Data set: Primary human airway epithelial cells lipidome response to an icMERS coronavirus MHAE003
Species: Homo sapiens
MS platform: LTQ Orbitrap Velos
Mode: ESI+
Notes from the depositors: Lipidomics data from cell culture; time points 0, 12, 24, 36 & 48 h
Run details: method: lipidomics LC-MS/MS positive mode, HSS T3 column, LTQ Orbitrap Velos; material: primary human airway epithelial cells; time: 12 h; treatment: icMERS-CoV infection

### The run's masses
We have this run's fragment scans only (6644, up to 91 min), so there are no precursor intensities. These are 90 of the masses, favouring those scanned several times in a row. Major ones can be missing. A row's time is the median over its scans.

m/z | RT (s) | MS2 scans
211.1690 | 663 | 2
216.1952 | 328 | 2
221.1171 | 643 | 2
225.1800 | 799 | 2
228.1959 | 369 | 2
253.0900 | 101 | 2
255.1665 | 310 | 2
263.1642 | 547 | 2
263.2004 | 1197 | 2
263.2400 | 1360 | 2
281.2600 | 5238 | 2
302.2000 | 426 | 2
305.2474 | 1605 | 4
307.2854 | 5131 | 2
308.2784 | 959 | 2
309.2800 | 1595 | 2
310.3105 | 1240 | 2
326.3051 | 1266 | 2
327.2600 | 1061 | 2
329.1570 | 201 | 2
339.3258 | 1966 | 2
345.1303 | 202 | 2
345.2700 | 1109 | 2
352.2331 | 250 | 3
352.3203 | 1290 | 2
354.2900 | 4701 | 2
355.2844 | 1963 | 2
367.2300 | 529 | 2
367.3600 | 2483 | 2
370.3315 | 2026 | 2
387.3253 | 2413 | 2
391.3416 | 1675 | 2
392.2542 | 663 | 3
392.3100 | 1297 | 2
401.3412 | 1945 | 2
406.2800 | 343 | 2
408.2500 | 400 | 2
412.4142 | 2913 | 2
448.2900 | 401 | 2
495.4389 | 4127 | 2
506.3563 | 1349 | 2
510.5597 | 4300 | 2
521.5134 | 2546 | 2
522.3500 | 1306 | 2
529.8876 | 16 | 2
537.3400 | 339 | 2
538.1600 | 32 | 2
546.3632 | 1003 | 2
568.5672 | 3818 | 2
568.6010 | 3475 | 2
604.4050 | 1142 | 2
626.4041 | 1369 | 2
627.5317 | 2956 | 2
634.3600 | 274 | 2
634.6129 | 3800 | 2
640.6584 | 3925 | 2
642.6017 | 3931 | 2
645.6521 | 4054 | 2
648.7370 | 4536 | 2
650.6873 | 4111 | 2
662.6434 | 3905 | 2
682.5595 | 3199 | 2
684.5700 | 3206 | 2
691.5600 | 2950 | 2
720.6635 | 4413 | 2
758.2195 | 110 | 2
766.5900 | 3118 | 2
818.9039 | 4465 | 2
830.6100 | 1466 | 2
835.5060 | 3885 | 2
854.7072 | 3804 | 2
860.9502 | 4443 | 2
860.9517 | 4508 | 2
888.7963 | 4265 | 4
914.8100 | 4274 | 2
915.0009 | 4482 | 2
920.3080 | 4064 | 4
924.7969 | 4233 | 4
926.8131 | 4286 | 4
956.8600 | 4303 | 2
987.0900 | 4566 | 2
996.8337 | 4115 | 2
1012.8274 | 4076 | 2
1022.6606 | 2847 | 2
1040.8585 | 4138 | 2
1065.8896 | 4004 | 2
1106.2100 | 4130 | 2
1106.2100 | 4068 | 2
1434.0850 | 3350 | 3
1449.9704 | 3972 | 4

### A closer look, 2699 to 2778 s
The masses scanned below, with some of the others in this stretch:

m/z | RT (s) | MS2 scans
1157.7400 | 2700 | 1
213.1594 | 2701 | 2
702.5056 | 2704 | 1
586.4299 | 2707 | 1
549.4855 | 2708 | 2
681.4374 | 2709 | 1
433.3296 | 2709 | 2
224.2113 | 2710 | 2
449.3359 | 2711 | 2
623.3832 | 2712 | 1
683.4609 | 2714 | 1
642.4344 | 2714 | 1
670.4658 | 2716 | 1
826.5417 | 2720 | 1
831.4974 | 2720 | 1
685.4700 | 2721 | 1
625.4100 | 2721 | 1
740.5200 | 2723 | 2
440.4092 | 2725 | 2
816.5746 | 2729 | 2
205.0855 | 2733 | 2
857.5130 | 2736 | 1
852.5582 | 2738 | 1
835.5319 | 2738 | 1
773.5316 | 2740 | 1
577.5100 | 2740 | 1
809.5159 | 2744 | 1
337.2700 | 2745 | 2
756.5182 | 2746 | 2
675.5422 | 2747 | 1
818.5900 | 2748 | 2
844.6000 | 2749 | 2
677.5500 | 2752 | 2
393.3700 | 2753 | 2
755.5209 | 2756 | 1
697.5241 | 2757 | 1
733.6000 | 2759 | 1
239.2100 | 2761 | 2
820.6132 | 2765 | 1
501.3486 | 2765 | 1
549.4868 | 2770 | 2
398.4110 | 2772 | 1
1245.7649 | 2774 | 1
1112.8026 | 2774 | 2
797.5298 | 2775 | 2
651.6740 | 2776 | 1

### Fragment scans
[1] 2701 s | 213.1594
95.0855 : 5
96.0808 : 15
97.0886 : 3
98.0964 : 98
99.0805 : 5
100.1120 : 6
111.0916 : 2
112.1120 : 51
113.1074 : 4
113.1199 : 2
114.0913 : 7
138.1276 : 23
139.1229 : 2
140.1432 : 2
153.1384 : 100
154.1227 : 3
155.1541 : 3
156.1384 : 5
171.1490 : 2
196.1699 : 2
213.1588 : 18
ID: Losses from the precursor: C2H4O2 to 153.1384, C2H5NO2 to 138.1276. C11H21N2O2+; most likely C11H20N2O2 as [M+H]+. No structure assigned. Confidence 0.90.

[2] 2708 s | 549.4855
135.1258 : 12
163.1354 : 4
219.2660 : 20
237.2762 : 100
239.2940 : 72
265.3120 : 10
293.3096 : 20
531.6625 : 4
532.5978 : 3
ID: Composition C35H65O4+; not identified further. A better scan would help confirm this.

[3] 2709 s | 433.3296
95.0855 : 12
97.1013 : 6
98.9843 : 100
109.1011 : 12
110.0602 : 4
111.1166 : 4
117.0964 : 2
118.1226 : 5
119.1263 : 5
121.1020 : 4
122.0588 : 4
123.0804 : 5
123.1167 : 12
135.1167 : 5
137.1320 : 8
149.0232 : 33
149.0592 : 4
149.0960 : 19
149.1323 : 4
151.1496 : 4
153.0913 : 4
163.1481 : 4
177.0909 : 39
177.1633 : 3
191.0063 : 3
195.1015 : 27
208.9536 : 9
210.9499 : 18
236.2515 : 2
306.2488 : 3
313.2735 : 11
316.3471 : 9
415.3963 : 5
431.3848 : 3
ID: Ion formula probably C27H45O4+. A better scan would help confirm this. Confidence 0.79.

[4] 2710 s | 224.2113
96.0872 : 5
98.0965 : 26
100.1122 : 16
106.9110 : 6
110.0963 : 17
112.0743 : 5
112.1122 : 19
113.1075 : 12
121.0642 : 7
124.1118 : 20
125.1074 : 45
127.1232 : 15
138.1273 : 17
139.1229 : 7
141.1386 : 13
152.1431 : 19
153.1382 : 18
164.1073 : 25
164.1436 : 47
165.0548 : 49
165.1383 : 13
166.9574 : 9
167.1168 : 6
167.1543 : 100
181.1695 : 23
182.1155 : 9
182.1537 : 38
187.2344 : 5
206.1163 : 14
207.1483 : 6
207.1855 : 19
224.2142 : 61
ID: Losses from the precursor: NH3 to 207.1855, C3H9N to 165.1383. Ion formula probably C13H26N3+. The call may need more than this one scan. Confidence 0.79.

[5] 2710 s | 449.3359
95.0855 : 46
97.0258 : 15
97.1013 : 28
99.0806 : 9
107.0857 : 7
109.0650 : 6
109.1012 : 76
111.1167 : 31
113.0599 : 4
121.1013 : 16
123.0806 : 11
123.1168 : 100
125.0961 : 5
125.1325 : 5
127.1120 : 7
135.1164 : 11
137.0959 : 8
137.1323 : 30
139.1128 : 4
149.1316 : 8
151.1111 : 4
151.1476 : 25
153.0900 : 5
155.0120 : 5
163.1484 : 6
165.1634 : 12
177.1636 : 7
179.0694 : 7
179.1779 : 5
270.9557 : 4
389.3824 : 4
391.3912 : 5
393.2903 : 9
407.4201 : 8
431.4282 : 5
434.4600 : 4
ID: By mass alone: 137.1323 C10H17+, 123.1168 C9H15+, 111.1167 C8H15+, 109.1012 C8H13+, 95.0855 C7H11+. Ranked ion formulas (unconfirmed): C26H45N2O4+, score 0.71. The first would be C26H44N2O4 as [M+H]+. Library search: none.

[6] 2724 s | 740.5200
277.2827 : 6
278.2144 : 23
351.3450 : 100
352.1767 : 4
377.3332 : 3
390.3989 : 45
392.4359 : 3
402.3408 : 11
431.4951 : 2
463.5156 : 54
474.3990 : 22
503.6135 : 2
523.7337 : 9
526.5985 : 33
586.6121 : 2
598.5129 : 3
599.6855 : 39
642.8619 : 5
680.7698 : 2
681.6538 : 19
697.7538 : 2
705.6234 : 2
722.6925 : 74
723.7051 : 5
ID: Ion formula probably C41H75NO8P+. Some main peaks are unassigned, so the spectrum may be mixed.

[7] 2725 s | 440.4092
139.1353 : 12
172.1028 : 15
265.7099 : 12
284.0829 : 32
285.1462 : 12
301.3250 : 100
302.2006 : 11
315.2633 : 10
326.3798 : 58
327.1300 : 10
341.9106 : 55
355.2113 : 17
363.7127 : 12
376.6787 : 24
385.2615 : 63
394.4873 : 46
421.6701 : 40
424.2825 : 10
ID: Composition C27H54NO3+; not identified further. A better scan would help confirm this. Some main peaks are unassigned, so the spectrum may be mixed.

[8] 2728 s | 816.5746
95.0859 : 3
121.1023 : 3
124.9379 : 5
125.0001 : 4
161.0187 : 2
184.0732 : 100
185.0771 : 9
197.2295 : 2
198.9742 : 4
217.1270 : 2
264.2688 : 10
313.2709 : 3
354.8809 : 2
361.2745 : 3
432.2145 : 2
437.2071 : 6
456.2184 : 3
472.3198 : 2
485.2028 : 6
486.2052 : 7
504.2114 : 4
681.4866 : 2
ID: Likely the lipid PS 38:2 (C44H82NO10P, [M+H]+). Confidence 0.89.

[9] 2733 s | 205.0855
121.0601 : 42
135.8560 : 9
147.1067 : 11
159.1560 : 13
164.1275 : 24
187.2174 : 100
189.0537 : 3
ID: Ion formula probably C12H13O3+. Some main peaks are unassigned, so the spectrum may be mixed.

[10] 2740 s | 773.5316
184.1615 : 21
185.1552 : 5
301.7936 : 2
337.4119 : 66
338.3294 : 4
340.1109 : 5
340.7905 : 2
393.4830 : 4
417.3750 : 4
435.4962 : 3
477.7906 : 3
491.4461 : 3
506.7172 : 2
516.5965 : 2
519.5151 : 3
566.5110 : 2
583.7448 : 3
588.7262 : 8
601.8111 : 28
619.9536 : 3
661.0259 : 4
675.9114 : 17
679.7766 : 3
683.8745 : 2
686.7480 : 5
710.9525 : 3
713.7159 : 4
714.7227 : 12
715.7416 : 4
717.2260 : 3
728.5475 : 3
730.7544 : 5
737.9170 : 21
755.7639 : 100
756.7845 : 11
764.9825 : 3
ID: Ion formula probably C42H78O10P+. This ion alone may not settle the call. Some main peaks are unassigned, so the spectrum may be mixed.

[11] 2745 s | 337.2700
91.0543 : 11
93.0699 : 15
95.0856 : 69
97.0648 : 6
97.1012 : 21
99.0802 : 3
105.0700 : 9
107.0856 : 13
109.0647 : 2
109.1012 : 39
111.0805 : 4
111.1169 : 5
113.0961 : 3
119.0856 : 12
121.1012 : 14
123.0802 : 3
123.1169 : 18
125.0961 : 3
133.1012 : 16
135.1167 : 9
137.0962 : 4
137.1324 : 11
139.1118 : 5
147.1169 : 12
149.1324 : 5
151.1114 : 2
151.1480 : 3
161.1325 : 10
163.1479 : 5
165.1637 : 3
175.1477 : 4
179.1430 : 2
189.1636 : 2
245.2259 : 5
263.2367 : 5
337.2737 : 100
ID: By mass alone: 133.1012 C10H13+, 123.1169 C9H15+, 109.1012 C8H13+, 97.1012 C7H13+, 95.0856 C7H11+. Ranked ion formulas (unconfirmed): C19H38NaO3+, score 0.09. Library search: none.

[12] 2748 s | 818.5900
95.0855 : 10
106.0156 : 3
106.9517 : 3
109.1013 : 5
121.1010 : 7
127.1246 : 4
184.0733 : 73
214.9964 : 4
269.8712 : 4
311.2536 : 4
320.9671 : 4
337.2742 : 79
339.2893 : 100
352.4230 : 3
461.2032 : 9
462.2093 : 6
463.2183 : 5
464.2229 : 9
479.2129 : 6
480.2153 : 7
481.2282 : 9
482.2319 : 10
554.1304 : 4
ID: Ion formula probably C44H85NO10P+. Confidence 0.70.

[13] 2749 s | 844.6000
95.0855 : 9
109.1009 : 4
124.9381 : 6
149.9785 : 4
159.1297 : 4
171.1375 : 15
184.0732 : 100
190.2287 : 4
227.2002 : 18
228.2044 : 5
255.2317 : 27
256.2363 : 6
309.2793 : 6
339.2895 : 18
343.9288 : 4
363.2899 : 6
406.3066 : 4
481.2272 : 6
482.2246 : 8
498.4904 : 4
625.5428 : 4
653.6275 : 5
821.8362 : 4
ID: Ion formula probably C46H87NO10P+. Confidence 0.51.

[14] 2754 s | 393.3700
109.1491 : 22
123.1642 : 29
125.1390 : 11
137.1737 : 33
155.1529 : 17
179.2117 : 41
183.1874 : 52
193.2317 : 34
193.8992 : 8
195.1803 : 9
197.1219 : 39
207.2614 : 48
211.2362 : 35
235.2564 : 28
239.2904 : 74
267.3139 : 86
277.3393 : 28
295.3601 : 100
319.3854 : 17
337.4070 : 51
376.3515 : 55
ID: Ion formula probably C26H49O2+. A better scan would help confirm this. Some main peaks are unassigned, so the spectrum may be mixed.

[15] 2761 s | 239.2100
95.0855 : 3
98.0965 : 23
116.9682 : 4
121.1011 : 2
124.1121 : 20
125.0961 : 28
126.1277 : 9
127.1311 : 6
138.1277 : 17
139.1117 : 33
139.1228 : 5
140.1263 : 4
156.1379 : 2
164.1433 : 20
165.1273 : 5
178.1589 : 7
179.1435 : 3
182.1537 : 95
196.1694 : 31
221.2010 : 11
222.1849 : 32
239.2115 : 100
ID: Losses from the precursor: NH3 to 222.1849, H2O to 221.2010. C14H27N2O+; most likely C14H26N2O as [M+H]+. No structure assigned. Confidence 0.71.

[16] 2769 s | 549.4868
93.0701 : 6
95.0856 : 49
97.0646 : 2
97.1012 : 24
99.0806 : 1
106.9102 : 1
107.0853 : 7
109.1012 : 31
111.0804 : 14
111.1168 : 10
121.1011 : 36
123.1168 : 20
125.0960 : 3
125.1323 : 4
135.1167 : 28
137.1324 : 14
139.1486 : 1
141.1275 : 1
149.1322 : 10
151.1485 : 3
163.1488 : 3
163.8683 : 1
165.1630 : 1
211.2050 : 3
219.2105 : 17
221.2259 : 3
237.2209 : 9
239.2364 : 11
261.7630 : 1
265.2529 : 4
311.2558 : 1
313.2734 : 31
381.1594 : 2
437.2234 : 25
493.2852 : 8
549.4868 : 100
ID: C35H65O4+; most likely C35H66O5 as [M+H-H2O]+. No structure assigned. Confidence 0.90. Class: Glycerolipids.

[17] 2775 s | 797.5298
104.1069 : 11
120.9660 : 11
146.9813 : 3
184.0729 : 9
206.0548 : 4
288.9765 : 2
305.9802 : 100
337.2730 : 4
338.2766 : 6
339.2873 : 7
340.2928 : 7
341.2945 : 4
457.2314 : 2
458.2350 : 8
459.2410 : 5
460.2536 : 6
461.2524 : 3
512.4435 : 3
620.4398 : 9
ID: Ion formula probably C44H78O10P+. This ion alone may not settle the call. Some main peaks are unassigned, so the spectrum may be mixed.

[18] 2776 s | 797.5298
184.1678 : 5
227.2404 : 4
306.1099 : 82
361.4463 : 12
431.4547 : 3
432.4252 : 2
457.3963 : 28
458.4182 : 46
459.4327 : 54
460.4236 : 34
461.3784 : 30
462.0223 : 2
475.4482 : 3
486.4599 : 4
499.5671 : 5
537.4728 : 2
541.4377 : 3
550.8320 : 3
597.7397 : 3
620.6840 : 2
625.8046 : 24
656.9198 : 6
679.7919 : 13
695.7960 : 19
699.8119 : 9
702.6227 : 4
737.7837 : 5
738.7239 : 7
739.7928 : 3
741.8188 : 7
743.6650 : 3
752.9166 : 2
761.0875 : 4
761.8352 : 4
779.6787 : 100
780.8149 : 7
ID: Ion formula probably C44H78O10P+. This ion alone may not settle the call.

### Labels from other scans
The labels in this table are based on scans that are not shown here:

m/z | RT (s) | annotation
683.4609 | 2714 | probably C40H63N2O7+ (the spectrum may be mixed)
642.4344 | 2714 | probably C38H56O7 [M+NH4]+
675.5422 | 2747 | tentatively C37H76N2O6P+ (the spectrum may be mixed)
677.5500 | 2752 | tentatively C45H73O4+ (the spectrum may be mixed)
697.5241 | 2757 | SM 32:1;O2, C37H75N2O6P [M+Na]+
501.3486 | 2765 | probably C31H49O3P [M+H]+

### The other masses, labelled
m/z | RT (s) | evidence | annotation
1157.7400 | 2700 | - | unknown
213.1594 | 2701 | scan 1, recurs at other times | probably C11H20N2O2 [M+H]+ (perhaps background, or a peak's tail)
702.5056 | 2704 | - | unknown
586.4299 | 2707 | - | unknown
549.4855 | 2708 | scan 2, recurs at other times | probably C35H65O4+ (perhaps background, or a peak's tail)
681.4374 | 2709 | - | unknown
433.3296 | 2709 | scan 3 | tentatively C27H45O4+
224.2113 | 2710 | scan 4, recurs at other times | tentatively C13H26N3+ (perhaps background, or a peak's tail)
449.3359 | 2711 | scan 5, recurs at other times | unknown (perhaps background, or a peak's tail)
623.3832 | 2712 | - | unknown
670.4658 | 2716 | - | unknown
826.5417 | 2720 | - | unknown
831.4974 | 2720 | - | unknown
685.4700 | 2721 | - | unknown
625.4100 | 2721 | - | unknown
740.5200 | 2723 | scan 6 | tentatively C41H75NO8P+ (the spectrum may be mixed)
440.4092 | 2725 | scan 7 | probably C27H54NO3+ (the spectrum may be mixed)
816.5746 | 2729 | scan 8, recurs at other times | likely PS 38:2, C44H82NO10P [M+H]+ (perhaps background, or a peak's tail)
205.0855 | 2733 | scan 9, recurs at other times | tentatively C12H13O3+ (the spectrum may be mixed) (perhaps background, or a peak's tail)
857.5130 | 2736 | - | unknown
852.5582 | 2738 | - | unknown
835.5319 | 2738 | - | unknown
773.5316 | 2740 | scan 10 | tentatively C42H78O10P+ (the spectrum may be mixed)
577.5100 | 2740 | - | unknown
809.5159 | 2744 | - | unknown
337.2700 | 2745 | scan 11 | unknown
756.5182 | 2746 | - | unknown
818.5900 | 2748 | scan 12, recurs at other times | tentatively C44H85NO10P+ (perhaps background, or a peak's tail)
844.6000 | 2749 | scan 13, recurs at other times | tentatively C46H87NO10P+ (perhaps background, or a peak's tail)
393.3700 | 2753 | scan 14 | tentatively C26H49O2+ (the spectrum may be mixed)
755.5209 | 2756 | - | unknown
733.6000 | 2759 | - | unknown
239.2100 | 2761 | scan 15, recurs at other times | probably C14H26N2O [M+H]+ (perhaps background, or a peak's tail)
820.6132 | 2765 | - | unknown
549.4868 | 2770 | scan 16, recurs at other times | probably C35H66O5 [M+H-H2O]+ (perhaps background, or a peak's tail)
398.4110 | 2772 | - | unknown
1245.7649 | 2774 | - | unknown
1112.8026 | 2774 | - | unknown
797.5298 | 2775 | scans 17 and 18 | tentatively C44H78O10P+ (the spectrum may be mixed)
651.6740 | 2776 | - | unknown